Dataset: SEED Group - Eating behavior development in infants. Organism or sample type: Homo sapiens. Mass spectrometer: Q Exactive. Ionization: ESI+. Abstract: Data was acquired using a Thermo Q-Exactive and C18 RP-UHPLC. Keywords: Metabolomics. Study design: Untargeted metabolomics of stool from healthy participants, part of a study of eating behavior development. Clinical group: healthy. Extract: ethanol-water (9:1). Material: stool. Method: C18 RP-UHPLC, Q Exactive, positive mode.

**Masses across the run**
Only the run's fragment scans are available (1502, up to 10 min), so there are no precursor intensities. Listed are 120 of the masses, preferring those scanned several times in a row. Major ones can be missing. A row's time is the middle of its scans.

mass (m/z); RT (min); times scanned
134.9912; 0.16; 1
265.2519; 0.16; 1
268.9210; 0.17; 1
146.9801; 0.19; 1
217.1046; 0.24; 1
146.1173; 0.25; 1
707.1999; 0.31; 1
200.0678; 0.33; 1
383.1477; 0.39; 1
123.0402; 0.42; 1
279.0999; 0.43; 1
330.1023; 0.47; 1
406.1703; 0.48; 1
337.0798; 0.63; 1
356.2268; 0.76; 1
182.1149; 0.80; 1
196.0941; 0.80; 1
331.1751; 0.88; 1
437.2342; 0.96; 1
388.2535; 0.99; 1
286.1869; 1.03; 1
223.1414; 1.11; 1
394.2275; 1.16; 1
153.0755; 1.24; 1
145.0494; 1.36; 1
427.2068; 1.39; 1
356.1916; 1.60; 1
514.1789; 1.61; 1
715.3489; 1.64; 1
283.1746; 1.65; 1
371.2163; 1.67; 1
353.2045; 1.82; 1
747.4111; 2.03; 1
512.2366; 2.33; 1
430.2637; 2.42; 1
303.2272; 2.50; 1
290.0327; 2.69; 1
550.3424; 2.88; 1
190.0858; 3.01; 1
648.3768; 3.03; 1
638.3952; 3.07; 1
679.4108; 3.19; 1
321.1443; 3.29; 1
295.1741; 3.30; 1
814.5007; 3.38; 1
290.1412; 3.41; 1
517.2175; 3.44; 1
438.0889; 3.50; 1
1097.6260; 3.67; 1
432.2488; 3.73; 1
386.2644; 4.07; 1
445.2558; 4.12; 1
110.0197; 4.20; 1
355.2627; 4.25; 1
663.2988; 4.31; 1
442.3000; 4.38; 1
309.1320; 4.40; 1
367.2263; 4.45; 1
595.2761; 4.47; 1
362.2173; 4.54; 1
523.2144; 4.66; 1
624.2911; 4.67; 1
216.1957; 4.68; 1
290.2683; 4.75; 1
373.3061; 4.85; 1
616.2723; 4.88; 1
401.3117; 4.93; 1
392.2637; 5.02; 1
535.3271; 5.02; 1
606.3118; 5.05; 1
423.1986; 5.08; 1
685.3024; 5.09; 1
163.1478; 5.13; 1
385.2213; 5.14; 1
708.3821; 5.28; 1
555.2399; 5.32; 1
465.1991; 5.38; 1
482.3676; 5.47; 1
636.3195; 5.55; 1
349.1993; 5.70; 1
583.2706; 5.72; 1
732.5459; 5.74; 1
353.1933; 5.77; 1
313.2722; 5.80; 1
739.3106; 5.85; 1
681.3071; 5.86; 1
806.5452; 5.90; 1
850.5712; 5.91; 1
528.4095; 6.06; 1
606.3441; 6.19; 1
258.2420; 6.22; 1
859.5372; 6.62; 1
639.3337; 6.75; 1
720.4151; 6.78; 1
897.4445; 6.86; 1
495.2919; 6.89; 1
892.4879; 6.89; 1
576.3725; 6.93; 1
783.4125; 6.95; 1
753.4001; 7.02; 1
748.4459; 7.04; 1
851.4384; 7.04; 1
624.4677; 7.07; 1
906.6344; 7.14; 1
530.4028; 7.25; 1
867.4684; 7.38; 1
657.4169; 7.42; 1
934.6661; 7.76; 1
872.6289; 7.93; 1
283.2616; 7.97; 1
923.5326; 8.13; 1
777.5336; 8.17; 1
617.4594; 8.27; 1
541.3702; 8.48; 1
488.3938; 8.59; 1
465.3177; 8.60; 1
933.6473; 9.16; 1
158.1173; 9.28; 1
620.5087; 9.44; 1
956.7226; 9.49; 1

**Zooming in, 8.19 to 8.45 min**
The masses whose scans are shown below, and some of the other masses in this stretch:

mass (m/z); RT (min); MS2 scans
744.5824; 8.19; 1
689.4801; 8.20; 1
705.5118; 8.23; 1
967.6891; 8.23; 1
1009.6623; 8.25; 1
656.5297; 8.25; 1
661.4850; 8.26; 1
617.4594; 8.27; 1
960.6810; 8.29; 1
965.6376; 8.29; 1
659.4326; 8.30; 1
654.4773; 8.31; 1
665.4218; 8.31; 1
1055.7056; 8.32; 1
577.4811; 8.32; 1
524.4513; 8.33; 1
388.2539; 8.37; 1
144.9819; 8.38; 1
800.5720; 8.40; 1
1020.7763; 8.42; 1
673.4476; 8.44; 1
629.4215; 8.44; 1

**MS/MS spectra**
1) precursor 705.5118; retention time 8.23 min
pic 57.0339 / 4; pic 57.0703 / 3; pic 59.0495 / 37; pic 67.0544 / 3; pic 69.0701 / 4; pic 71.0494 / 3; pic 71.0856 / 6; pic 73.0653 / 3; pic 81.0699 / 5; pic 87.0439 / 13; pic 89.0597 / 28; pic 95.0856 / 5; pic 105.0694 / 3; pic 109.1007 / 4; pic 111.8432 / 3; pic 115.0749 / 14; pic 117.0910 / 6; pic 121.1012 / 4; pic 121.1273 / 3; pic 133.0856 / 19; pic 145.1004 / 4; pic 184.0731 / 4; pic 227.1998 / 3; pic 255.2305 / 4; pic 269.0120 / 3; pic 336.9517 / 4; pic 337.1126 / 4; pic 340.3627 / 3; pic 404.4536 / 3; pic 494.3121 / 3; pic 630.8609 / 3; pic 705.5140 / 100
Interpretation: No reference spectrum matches. Tentative formulas, best first: C38H73O11+, score 0.64. If right, neutral C38H72O11, [M+H]+. Assuming C38H73O11+: peaks explained: 115.0749 C6H11O2+, 59.0495 C3H7O+.

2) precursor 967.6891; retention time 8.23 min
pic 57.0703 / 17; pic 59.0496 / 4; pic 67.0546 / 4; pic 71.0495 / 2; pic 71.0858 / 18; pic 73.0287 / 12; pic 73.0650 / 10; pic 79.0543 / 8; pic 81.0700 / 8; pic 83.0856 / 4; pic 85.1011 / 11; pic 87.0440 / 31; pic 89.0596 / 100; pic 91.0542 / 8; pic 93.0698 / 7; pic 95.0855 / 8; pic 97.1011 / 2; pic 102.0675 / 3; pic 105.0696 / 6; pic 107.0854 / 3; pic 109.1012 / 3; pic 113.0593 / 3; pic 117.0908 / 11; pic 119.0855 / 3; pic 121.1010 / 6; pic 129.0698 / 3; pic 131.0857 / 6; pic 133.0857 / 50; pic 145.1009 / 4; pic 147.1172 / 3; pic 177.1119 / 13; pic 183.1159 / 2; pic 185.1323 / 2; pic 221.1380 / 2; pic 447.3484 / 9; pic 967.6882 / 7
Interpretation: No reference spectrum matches. No formula scored well. By mass alone: 89.0596 C4H9O2+, 87.0440 C4H7O2+, 73.0287 C3H5O2+, 71.0858 C5H11+, 57.0703 C4H9+. Often a marker: 89.0596 (polyethylene glycol unit); isomers are possible.

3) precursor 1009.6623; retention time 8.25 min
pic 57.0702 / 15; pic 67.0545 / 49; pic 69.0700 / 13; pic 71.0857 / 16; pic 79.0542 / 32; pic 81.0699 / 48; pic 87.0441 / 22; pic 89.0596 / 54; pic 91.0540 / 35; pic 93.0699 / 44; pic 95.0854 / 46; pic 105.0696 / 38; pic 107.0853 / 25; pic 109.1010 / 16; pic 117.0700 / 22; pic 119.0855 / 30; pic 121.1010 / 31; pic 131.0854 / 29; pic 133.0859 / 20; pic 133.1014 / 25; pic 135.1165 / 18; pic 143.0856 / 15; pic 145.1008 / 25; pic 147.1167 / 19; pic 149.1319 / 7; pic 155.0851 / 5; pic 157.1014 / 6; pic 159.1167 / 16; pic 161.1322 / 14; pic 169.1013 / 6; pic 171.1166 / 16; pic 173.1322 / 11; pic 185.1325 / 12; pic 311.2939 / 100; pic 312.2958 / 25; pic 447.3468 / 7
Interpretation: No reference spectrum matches. No formula scored well. By mass alone: 95.0854 C7H11+, 93.0699 C7H9+, 89.0596 C4H9O2+, 81.0699 C6H9+, 67.0545 C5H7+. Often a marker: 89.0596 (polyethylene glycol unit); isomers are possible.

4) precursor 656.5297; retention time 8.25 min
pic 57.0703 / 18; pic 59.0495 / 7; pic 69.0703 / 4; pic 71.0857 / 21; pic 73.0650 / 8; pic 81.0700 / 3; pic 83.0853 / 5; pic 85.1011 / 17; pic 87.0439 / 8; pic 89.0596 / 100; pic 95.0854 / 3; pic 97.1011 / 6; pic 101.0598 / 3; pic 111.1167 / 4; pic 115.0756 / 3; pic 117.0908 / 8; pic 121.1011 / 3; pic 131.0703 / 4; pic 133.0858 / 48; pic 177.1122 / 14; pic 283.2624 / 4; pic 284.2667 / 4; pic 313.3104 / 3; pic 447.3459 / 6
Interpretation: Peaks explained: 117.0908 C6H13O2+, 87.0439 C4H7O2+, 85.1011 C6H13+, 73.0650 C4H9O+, 71.0857 C5H11+, 57.0703 C4H9+. [M+NH4]+ of C34H70O10; probably CCCCCCCCCCCCCCCCOCCOCCOCCOCCOCCOCCOCCOCCOCCO or a near isomer. Likely class: Organooxygen compounds.

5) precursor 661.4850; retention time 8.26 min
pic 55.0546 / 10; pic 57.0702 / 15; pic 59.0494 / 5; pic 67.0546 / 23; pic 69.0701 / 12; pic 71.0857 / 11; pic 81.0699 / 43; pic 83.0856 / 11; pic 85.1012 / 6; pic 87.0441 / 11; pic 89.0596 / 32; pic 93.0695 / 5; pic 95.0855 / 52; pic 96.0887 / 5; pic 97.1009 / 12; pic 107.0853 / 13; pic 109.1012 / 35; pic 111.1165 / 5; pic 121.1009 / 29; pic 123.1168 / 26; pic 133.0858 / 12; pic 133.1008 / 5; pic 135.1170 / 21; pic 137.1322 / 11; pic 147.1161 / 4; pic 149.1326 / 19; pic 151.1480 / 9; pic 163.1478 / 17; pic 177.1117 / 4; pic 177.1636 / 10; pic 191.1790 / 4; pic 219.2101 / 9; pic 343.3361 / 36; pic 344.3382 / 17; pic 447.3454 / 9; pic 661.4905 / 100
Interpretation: Elutes with scan 4, and together they fit one molecule, C34H70O10, as [M+NH4]+ there and [M+Na]+ here. Without that clue: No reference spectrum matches. Tentative formulas, best first: C36H69O10+, score 0.36. By mass alone: 121.1009 C9H13+, 109.1012 C8H13+, 95.0855 C7H11+, 89.0596 C4H9O2+, 81.0699 C6H9+. Often a marker: 89.0596 (polyethylene glycol unit); isomers are possible.

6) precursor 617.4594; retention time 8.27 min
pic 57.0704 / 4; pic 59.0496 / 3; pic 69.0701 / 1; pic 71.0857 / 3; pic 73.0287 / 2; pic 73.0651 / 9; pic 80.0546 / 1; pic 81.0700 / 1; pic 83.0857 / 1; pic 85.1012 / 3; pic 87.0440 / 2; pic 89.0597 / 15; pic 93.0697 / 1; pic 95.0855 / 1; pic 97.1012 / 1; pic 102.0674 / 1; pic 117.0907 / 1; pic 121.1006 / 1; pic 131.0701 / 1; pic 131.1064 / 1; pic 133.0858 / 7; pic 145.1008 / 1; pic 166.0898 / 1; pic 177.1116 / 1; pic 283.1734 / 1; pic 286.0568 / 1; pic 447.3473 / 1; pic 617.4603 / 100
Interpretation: Tentatively CCCCCCCCCCCCCCCCOCCOCCOCCOCCOCCOCCOCCOCCO or a related isomer (C32H66O9, [M+Na]+). Another ion of the same compound would help confirm this.

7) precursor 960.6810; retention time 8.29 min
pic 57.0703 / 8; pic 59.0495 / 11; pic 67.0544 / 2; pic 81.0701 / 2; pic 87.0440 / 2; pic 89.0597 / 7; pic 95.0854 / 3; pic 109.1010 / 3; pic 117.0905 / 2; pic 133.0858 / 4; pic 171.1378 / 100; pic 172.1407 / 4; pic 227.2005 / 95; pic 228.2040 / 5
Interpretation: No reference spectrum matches. No formula scored well. By mass alone: 171.1378 C10H19O2+, 89.0597 C4H9O2+, 59.0495 C3H7O+, 57.0703 C4H9+.

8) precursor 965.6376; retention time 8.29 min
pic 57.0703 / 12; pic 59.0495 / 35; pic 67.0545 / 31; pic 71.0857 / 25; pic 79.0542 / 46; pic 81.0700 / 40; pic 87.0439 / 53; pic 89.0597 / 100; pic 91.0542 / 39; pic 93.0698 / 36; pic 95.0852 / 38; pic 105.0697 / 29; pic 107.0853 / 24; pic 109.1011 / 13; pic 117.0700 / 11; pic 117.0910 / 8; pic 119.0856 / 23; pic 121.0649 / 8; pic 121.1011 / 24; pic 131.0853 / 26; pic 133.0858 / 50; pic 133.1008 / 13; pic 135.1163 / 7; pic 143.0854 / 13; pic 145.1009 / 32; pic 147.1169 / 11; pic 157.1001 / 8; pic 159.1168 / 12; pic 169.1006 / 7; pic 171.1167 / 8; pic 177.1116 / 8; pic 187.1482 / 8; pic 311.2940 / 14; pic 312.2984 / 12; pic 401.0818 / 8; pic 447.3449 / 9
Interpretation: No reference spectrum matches. No formula scored well. By mass alone: 91.0542 C7H7+, 89.0597 C4H9O2+, 87.0439 C4H7O2+, 81.0700 C6H9+, 79.0542 C6H7+. Often a marker: 91.0542 (benzyl or tropylium), 89.0597 (polyethylene glycol unit); isomers are possible.

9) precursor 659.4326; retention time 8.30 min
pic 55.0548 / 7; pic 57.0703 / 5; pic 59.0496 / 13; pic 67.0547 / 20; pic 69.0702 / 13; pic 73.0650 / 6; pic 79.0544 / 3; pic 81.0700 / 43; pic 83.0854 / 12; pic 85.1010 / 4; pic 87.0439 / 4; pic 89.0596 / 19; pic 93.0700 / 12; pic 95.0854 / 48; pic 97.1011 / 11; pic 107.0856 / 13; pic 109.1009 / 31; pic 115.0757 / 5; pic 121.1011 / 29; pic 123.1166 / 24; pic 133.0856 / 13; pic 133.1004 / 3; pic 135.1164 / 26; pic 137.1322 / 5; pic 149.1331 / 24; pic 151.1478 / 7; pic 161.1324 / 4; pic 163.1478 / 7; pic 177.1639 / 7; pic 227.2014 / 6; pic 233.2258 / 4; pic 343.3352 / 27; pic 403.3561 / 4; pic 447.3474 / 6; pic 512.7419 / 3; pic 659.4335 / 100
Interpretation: Tentatively CCCCCCCCCCCCCCCC(=O)OCCOCCOCCOCCOCCOCCOCCOCC(=O)OC or a related isomer (C33H64O11, [M+Na]+). Another ion of the same compound would help confirm this.

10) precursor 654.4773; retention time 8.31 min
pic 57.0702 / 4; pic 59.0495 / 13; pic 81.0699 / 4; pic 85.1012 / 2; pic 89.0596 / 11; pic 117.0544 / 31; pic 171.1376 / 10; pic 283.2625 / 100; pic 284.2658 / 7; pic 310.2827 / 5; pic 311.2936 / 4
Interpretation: Appears at about the same time as scan 9, and the two masses fit one molecule, C33H64O11, as [M+Na]+ there and [M+NH4]+ here. Tentatively CCCCCCCCCCCCCCCC(=O)OCCOCCOCCOCCOCCOCCOCCOCC(=O)OC or a related isomer (C33H64O11, [M+NH4]+).

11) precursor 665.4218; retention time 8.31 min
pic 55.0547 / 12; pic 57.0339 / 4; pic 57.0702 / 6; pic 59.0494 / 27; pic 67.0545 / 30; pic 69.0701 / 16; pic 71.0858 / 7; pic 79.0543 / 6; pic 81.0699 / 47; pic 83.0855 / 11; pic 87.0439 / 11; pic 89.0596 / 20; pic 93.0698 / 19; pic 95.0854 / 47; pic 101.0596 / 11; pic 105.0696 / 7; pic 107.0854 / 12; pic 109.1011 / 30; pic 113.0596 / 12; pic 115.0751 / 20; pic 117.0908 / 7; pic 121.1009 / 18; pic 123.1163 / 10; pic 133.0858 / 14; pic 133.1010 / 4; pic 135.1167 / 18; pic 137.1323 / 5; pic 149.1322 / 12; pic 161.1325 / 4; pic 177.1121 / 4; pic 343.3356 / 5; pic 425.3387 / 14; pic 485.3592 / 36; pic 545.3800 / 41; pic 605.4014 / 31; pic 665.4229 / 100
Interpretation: Tentative composition C35H62NaO10+.

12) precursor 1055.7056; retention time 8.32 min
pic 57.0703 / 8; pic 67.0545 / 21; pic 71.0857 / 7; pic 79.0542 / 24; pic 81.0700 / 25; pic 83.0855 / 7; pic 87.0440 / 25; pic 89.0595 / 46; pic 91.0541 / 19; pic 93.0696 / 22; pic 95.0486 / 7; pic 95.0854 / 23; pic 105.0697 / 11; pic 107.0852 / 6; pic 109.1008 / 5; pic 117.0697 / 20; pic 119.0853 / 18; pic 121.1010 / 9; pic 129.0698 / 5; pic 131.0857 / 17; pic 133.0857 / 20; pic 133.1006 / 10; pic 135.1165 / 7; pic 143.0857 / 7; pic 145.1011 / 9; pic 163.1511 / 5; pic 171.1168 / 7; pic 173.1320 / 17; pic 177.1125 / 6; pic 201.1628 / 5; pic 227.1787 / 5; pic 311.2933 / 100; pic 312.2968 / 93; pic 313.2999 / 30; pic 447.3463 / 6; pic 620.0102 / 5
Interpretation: Ion C52H104NaO19+, likely [M+Na]+ of C52H104O19; structure open. Another ion of the same compound would help confirm this.

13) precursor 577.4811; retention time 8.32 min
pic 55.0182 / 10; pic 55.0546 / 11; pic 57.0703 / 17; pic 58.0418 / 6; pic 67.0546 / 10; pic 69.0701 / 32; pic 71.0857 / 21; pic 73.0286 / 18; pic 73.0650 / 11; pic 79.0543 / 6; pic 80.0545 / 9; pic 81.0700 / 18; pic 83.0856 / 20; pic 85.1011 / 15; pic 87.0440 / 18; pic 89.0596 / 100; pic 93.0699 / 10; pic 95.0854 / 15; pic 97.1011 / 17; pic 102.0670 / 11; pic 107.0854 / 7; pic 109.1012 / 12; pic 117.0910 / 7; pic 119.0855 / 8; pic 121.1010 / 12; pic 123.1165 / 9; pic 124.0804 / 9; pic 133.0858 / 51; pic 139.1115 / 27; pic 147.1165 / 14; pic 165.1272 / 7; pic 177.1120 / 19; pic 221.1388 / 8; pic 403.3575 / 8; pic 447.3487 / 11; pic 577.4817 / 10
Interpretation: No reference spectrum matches. No formula scored well. By mass alone: 139.1115 C9H15O+, 89.0596 C4H9O2+, 83.0856 C6H11+, 71.0857 C5H11+, 69.0701 C5H9+. Often a marker: 89.0596 (polyethylene glycol unit); isomers are possible.

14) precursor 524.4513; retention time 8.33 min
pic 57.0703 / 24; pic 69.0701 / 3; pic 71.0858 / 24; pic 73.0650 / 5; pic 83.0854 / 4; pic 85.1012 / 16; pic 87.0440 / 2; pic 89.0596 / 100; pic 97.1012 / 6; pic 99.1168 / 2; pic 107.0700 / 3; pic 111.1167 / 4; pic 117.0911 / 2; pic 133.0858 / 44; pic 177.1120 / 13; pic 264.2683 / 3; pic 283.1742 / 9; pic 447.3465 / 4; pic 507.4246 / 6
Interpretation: Assigned product ions: 283.1742 C12H27O7+, 85.1012 C6H13+, 71.0858 C5H11+, 57.0703 C4H9+. Tentatively CCCCCCCCCCCCCCCCOCCOCCOCCOCCOCCOCCO or a related isomer (C28H58O7, [M+NH4]+). Likely class: Organooxygen compounds.

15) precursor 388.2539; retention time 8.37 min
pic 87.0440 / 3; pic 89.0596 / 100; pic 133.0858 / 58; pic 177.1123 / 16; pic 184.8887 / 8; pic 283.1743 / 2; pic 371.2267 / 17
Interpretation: Assigned product ions: 371.2267 C16H35O9+, 177.1123 C8H17O4+, 89.0596 C4H9O2+. [M+NH4]+ of C16H34O9, probably Octaethylene glycol, OCCOCCOCCOCCOCCOCCOCCOCCO. Likely class: Organooxygen compounds.
Structure candidates for C16H34O9 [M+NH4]+, most likely first: Octaethylene glycol, OCCOCCOCCOCCOCCOCCOCCOCCO 90% | something else 10%

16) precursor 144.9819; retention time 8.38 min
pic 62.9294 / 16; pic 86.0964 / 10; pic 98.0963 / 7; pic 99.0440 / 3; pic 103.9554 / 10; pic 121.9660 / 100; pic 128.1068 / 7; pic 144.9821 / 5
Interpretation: Reads as inorganic or metal-containing ion.

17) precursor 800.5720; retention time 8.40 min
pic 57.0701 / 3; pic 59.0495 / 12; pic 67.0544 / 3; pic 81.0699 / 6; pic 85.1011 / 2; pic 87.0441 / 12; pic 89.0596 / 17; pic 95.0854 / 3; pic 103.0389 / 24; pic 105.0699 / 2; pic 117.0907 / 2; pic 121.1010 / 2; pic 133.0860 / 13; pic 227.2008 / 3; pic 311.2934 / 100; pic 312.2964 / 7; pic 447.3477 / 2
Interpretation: [M+NH4]+ of C40H78O14; probably CCCCCCCCCCCCCCCCCC(=O)OCCOCCOCCOCCOCCOCCOCCOCCOCCOCCOCC(=O)O or a near isomer. Likely class: Carboxylic acids and derivatives.

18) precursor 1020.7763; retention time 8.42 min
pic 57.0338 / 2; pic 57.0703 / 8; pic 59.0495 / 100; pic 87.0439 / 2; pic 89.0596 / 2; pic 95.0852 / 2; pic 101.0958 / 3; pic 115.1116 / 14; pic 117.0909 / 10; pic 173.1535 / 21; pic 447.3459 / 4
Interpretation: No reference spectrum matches. No formula scored well. By mass alone: 173.1535 C10H21O2+, 117.0909 C6H13O2+, 115.1116 C7H15O+, 59.0495 C3H7O+, 57.0703 C4H9+.

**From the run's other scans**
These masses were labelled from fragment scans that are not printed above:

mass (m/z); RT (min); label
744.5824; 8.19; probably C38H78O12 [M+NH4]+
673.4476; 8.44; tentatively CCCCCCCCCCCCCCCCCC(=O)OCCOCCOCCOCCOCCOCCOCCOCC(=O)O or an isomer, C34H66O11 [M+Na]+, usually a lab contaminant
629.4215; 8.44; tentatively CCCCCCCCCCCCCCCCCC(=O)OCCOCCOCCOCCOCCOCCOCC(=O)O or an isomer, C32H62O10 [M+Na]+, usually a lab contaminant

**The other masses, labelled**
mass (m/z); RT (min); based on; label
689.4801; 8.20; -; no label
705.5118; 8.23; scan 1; no label
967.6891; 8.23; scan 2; no label
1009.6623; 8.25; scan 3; no label
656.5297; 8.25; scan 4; likely CCCCCCCCCCCCCCCCOCCOCCOCCOCCOCCOCCOCCOCCOCCO or an isomer, C34H70O10 [M+NH4]+, usually a lab contaminant
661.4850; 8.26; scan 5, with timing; probably [M+Na]+ of the molecule that gives 656.5297 (likely CCCCCCCCCCCCCCCCOCCOCCOCCOCCOCCOCCOCCOCCOCCO or an isomer), usually a lab contaminant
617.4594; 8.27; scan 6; tentatively CCCCCCCCCCCCCCCCOCCOCCOCCOCCOCCOCCOCCOCCO or an isomer, C32H66O9 [M+Na]+, usually a lab contaminant
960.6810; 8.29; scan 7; no label
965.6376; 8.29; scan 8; no label
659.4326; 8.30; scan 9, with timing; probably [M+Na]+ of the molecule that gives 654.4773 (C33H64O11), usually a lab contaminant
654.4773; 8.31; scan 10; tentatively CCCCCCCCCCCCCCCC(=O)OCCOCCOCCOCCOCCOCCOCCOCC(=O)OC or an isomer, C33H64O11 [M+NH4]+, usually a lab contaminant
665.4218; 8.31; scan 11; tentatively C35H62NaO10+
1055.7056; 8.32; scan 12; probably C52H104O19 [M+Na]+
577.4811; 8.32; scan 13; no label
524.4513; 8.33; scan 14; tentatively CCCCCCCCCCCCCCCCOCCOCCOCCOCCOCCOCCO or an isomer, C28H58O7 [M+NH4]+, usually a lab contaminant
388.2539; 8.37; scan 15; likely Octaethylene glycol, C16H34O9 [M+NH4]+, usually a lab contaminant
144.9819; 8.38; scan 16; probably an inorganic or metal-containing ion
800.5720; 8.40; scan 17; likely CCCCCCCCCCCCCCCCCC(=O)OCCOCCOCCOCCOCCOCCOCCOCCOCCOCCOCC(=O)O or an isomer, C40H78O14 [M+NH4]+, usually a lab contaminant
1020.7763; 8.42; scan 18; no label

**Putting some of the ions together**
- At 8.25 min, 2 masses probably come from one molecule, likely CCCCCCCCCCCCCCCCOCCOCCOCCOCCOCCOCCOCCOCCOCCO or an isomer (C34H70O10), usually a lab contaminant: 656.5297 [M+NH4]+ and 661.4850 [M+Na]+.
- At 8.31 min, 2 masses probably come from one molecule, tentatively CCCCCCCCCCCCCCCC(=O)OCCOCCOCCOCCOCCOCCOCCOCC(=O)OC or an isomer (C33H64O11), usually a lab contaminant: 654.4773 [M+NH4]+ and 659.4326 [M+Na]+.